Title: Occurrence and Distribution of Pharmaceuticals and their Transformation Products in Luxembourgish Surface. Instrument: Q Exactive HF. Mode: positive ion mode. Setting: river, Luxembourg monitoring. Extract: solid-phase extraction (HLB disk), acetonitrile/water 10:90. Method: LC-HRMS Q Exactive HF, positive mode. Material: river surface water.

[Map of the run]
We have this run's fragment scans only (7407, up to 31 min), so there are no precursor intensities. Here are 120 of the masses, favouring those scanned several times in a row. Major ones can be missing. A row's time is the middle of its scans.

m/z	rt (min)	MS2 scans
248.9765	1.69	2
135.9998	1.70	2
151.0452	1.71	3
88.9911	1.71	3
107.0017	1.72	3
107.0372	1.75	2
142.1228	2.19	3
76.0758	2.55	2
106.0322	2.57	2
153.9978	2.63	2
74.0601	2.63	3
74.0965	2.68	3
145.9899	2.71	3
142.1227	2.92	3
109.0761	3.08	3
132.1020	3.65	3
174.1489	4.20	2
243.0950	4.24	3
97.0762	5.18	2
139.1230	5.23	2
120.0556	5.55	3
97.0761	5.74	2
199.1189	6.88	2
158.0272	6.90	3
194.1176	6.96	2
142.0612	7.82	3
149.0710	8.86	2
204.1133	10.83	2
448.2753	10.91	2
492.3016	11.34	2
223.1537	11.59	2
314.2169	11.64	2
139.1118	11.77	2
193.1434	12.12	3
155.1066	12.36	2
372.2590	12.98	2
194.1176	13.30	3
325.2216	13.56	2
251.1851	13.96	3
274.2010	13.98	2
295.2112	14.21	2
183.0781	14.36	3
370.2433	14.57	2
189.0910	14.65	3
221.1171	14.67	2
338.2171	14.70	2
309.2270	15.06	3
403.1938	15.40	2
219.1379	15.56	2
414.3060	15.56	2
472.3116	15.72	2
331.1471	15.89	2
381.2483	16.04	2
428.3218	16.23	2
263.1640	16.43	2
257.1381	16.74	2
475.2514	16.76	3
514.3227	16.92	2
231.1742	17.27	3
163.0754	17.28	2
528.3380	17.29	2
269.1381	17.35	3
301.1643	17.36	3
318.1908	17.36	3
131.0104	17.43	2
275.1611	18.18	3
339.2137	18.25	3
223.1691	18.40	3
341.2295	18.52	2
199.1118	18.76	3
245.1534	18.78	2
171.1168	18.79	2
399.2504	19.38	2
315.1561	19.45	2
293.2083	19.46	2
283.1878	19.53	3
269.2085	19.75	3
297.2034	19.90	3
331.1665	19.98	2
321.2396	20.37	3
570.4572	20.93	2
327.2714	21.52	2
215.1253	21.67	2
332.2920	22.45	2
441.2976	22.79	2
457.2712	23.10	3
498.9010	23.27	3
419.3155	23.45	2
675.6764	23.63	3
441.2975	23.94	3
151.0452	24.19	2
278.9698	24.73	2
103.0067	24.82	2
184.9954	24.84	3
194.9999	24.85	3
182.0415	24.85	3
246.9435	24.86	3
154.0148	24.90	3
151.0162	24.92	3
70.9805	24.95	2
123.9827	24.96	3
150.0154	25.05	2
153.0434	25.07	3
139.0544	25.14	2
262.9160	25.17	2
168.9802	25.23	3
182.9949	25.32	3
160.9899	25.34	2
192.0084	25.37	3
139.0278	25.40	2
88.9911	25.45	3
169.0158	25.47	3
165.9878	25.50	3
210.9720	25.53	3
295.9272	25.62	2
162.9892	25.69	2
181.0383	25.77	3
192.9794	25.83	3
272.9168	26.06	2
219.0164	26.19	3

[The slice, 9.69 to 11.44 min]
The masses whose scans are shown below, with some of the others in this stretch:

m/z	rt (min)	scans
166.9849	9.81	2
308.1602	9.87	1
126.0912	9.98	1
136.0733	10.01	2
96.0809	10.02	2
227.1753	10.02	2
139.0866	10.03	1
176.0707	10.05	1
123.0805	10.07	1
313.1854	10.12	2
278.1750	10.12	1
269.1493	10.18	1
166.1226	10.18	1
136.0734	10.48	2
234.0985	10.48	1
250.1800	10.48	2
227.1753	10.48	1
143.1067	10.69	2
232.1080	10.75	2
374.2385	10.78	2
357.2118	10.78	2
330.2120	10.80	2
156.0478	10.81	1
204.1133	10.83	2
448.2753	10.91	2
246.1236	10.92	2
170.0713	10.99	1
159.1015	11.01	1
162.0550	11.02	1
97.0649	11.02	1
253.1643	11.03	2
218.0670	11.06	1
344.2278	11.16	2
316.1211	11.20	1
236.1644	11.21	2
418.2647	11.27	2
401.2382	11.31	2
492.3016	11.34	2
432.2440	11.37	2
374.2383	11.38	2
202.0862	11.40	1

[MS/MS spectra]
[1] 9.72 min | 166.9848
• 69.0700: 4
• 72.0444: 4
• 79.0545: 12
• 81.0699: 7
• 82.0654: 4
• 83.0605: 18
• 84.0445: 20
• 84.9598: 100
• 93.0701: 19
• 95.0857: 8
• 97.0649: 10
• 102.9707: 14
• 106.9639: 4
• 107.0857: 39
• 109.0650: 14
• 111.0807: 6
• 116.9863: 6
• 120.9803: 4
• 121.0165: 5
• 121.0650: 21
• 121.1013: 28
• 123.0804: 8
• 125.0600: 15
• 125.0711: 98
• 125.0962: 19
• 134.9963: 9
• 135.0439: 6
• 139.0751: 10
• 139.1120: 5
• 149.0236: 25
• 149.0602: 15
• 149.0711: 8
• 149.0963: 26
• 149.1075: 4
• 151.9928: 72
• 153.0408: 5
Not annotated.

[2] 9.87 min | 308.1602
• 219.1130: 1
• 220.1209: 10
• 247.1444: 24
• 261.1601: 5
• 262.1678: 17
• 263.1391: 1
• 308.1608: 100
Level 4: C15H21N3O4 | [M+H]+.
Annotated peaks: 308.1608: precursor; 247.1444: C14H19N2O2+ (CH3NO2 lost); 220.1209: C12H16N2O2+•

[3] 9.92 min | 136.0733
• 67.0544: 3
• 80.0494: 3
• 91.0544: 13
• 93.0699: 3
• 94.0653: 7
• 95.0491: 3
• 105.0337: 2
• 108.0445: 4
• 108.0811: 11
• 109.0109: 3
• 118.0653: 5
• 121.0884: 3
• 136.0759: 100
Composition C8H10NO+; not identified further.
Annotated peaks: 136.0759: precursor; 118.0653: C8H8N+ (H2O lost); 108.0811: C7H10N+ (CO lost); 108.0445: C6H6NO+ (C2H4 lost); 105.0337: C7H5O+ (CH5N lost); 95.0491: C6H7O+ (C2H3N lost); 94.0653: C6H8N+ (C2H2O lost); 93.0699: C7H9+ (HNCO lost); 91.0544: C7H7+ (CH3NO lost); 80.0494: C5H6N+ (C3H4O lost); 67.0544: C5H7+ (C3H3NO lost)

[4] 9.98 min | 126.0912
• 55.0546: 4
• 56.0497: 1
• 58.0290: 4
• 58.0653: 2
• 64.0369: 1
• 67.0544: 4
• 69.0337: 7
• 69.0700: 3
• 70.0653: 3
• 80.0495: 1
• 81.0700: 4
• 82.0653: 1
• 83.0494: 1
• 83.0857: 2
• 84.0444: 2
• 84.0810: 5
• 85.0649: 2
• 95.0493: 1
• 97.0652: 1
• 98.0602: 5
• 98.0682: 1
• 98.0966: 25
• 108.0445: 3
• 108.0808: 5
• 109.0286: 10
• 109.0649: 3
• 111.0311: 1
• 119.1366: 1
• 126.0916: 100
Composition C7H12NO+; not identified further.
Annotated peaks: 126.0916: precursor; 109.0649: C7H9O+ (NH3 lost); 108.0808: C7H10N+ (H2O lost); 98.0966: C6H12N+ (CO lost); 98.0602: C5H8NO+ (C2H4 lost); 97.0652: C6H9O+ (CH3N lost); 95.0493: C6H7O+ (CH5N lost); 85.0649: C5H9O+ (C2H3N lost); 84.0810: C5H10N+ (C2H2O lost); 84.0444: C4H6NO+ (C3H6 lost); 83.0857: C6H11+ (HNCO lost); 83.0494: C5H7O+ (C2H5N lost); 82.0653: C5H8N+ (C2H4O lost); 81.0700: C6H9+ (CH3NO lost); 80.0495: C5H6N+ (C2H6O lost); 70.0653: C4H8N+ (C3H4O lost); 69.0700: C5H9+ (C2H3NO lost); 69.0337: C4H5O+ (C3H7N lost); 67.0544: C5H7+ (C2H5NO lost); 58.0653: C3H8N+ (C4H4O lost); 58.0290: C2H4NO+ (C5H8 lost); 56.0497: C3H6N+ (C4H6O lost); 55.0546: C4H7+ (C3H5NO lost)

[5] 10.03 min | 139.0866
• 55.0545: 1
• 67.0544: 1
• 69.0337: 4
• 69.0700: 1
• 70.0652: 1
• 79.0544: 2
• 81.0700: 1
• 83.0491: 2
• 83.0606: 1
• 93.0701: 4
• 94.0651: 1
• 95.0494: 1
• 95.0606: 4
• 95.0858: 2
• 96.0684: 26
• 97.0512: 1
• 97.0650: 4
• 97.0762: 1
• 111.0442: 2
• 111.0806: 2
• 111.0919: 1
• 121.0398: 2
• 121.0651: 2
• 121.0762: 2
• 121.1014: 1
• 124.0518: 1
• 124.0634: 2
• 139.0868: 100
Composition C7H11N2O+; not identified further.
Annotated peaks: 139.0868: precursor; 121.0762: C7H9N2+ (H2O lost); 111.0919: C6H11N2+ (CO lost); 97.0762: C5H9N2+ (C2H2O lost); 97.0650: C6H9O+ (CH2N2 lost); 95.0606: C5H7N2+ (C2H4O lost); 83.0606: C4H7N2+ (C3H4O lost); 83.0491: C5H7O+ (C2H4N2 lost); 79.0544: C6H7+ (CH4N2O lost); 69.0700: C5H9+ (C2H2N2O lost); 69.0337: C4H5O+ (C3H6N2 lost); 67.0544: C5H7+ (C2H4N2O lost)

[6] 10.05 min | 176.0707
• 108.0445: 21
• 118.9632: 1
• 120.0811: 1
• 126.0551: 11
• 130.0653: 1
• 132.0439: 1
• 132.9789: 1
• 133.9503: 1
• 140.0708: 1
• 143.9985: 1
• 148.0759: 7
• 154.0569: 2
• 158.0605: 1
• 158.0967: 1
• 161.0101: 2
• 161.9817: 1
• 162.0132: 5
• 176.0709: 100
Composition C10H10NO2+; not identified further.
Annotated peaks: 176.0709: precursor; 148.0759: C9H10NO+ (CO lost); 126.0551: C6H8NO2+ (C4H2 lost); 120.0811: C8H10N+ (C2O2 lost); 108.0445: C6H6NO+ (C4H4O lost)

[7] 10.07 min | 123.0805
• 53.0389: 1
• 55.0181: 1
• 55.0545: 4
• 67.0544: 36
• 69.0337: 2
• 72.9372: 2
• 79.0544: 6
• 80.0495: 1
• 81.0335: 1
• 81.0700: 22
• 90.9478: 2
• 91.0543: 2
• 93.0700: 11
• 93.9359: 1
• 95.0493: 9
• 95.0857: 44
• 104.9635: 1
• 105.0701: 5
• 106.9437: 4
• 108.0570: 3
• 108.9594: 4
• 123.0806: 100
Composition C8H11O+; not identified further. Likely class: Phenols.
Annotated peaks: 123.0806: precursor; 105.0701: C8H9+ (H2O lost); 95.0857: C7H11+ (CO lost); 95.0493: C6H7O+ (C2H4 lost); 93.0700: C7H9+ (CH2O lost); 81.0700: C6H9+ (C2H2O lost); 79.0544: C6H7+ (C2H4O lost); 67.0544: C5H7+ (C3H4O lost); 55.0545: C4H7+ (C4H4O lost)

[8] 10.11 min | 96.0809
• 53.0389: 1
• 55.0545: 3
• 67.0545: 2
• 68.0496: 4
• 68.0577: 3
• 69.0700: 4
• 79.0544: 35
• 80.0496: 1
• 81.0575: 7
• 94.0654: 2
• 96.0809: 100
Composition C6H10N+; not identified further.
Annotated peaks: 79.0544: C6H7+ (NH3 lost); 69.0700: C5H9+ (HCN lost); 68.0496: C4H6N+ (C2H4 lost); 67.0545: C5H7+ (CH3N lost); 55.0545: C4H7+ (C2H3N lost)

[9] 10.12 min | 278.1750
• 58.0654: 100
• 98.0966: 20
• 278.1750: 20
C16H24NO3+; most likely C16H23NO3 as [M+H]+. No structure assigned.
Ranked candidates for C16H23NO3 [M+H]+: 21% CN(C)CC1CCCCC1(O)c1cccc(C(=O)O)c1; 11% COc1cccc(C2(O)CC(=O)CCC2CN(C)C)c1; 68% none of these
Annotated peaks: 278.1750: precursor; 98.0966: C6H12N+ (C10H12O3 lost); 58.0654: C3H8N+

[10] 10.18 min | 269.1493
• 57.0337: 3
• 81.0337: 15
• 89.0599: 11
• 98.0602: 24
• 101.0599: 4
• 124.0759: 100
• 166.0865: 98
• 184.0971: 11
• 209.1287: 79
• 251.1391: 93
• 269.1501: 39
C13H21N2O4+; most likely C13H20N2O4 as [M+H]+. No structure assigned.
Ranked candidates for C13H20N2O4 [M+H]+: 15% O=C(O)CC(CCN1CCCC1=O)N1CCCC1=O (in silico); 85% none of these
Annotated peaks: 269.1501: precursor; 251.1391: C13H19N2O3+ (H2O lost); 209.1287: C11H17N2O2+ (C2H4O2 lost); 184.0971: C9H14NO3+ (C4H7NO lost); 166.0865: C9H12NO2+ (C4H9NO2 lost); 124.0759: C7H10NO+ (C6H11NO3 lost); 101.0599: C5H9O2+ (C8H12N2O2 lost); 98.0602: C5H8NO+ (C8H13NO3 lost); 89.0599: C4H9O2+ (C9H12N2O2 lost); 81.0337: C5H5O+ (C8H16N2O3 lost)

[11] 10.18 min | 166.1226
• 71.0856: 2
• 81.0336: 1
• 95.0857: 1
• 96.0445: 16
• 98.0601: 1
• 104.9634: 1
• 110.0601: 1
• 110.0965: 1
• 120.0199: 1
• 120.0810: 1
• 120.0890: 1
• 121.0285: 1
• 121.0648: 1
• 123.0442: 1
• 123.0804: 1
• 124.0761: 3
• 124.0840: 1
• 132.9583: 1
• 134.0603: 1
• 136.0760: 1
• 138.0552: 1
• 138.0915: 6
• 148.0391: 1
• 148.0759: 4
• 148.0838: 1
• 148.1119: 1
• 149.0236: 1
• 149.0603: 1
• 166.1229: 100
Composition C10H16NO+; not identified further.
Annotated peaks: 166.1229: precursor; 148.1119: C10H14N+ (H2O lost); 138.0915: C8H12NO+ (C2H4 lost); 136.0760: C8H10NO+ (C2H6 lost); 124.0761: C7H10NO+ (C3H6 lost); 120.0810: C8H10N+ (C2H6O lost); 110.0965: C7H12N+ (C3H4O lost); 98.0601: C5H8NO+ (C5H8 lost); 96.0445: C5H6NO+ (C5H10 lost); 95.0857: C7H11+ (C3H5NO lost); 81.0336: C5H5O+ (C5H11N lost); 71.0856: C5H11+ (C5H5NO lost)

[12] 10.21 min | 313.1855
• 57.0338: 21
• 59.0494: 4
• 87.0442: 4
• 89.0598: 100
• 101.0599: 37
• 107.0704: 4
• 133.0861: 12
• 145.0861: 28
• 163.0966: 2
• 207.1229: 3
C13H29O8+; most likely C13H28O8 as [M+H]+. No structure assigned. Likely class: Glycerolipids.
Ranked candidates for C13H28O8 [M+H]+: 13% OCCOCCOCCOCC(O)COCCOCCO (in silico); 8% OCCOCCOCCOCC(CO)OCCOCCO; 4% OCCOCCOCC(COCCO)OCCOCCO; 3% pentaerythritol ethoxylate (3/4 EO/OH), OCCOCC(COCCO)(COCCO)COCCO; 72% none of these
Annotated peaks: 145.0861: C7H13O3+; 133.0861: C6H13O3+ (C7H16O5 lost); 101.0599: C5H9O2+; 89.0598: C4H9O2+; 87.0442: C4H7O2+; 57.0338: C3H5O+

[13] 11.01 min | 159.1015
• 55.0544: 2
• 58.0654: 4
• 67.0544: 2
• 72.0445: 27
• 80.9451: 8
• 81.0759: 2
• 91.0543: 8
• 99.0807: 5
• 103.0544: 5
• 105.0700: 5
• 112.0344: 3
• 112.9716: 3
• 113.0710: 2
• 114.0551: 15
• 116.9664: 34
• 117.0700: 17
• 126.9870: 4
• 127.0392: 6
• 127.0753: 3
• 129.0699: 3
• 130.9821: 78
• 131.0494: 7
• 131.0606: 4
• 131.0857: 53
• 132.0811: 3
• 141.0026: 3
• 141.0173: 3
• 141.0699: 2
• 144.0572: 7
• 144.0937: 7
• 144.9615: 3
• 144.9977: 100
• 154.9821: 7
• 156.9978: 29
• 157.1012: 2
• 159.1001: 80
Ion formula probably C8H15O3+. This ion alone may not settle the call.

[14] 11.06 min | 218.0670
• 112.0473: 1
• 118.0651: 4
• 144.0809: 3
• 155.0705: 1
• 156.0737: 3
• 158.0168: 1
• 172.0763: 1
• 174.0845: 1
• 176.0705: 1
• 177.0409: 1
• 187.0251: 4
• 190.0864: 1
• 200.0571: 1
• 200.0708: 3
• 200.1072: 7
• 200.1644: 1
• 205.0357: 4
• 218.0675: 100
Losses from the precursor: H2O to 200.0571, CH5N to 187.0251. Low-mass fragments fit 155.0705 C8H11O3+, 144.0809 C10H10N+.

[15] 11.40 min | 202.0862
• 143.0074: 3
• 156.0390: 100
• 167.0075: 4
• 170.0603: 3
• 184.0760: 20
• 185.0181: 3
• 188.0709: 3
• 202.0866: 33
Composition C12H12NO2+; not identified further. A better scan would help confirm this. Much of the strong signal is not assigned to this ion.

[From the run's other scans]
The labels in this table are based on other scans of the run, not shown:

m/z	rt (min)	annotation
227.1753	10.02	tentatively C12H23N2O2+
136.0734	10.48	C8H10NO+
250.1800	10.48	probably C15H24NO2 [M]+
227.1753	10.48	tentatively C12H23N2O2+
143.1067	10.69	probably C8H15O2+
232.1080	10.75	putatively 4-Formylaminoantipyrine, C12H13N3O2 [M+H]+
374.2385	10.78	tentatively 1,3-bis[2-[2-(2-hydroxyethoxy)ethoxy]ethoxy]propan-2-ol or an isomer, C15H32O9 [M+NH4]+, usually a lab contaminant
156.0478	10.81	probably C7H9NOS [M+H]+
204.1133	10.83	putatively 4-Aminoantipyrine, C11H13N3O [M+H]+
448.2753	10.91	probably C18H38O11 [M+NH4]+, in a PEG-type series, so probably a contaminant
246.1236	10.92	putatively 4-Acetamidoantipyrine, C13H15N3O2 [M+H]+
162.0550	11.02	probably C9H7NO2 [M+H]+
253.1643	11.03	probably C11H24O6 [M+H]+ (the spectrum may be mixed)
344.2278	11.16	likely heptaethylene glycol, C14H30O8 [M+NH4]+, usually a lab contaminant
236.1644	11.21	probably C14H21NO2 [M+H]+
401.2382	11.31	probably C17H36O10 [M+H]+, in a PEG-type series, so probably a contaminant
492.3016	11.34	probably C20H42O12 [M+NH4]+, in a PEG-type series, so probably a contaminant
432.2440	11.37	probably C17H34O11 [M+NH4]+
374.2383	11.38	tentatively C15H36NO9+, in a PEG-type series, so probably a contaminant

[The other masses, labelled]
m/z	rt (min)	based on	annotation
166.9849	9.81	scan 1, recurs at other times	unassigned (perhaps background, or a peak's tail)
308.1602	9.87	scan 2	probably C15H21N3O4 [M+H]+
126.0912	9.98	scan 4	C7H12NO+
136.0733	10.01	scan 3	C8H10NO+
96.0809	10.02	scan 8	C6H10N+
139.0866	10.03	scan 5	C7H11N2O+
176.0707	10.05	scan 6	C10H10NO2+
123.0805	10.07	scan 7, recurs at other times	C8H11O+ (perhaps background, or a peak's tail)
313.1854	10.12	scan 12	probably C13H28O8 [M+H]+, in a PEG-type series, so probably a contaminant
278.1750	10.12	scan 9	probably C16H23NO3 [M+H]+
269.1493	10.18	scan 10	probably C13H20N2O4 [M+H]+
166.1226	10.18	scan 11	C10H16NO+
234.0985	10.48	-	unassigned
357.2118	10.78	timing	probably [M+H]+ of the molecule that gives 374.2385 (C15H32O9), usually a lab contaminant
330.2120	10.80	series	likely an ethoxylated polymer, in a series with steps of C2H4O
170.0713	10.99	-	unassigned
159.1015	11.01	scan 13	tentatively C8H15O3+
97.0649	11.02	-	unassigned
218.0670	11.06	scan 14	unassigned
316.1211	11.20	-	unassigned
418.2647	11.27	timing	probably [M+NH4]+ of the molecule that gives 401.2382 (C17H36O10), in a PEG-type series, so probably a contaminant
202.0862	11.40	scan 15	probably C12H12NO2+ (the spectrum may be mixed)

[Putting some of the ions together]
- At 10.78 min, 2 masses probably come from one molecule, tentatively 1,3-bis[2-[2-(2-hydroxyethoxy)ethoxy]ethoxy]propan-2-ol or an isomer (C15H32O9), usually a lab contaminant: 374.2385 [M+NH4]+ and 357.2118 [M+H]+.
- At 11.31 min, 2 masses probably come from one molecule, C17H36O10, in a PEG-type series, so probably a contaminant: 401.2382 [M+H]+ and 418.2647 [M+NH4]+.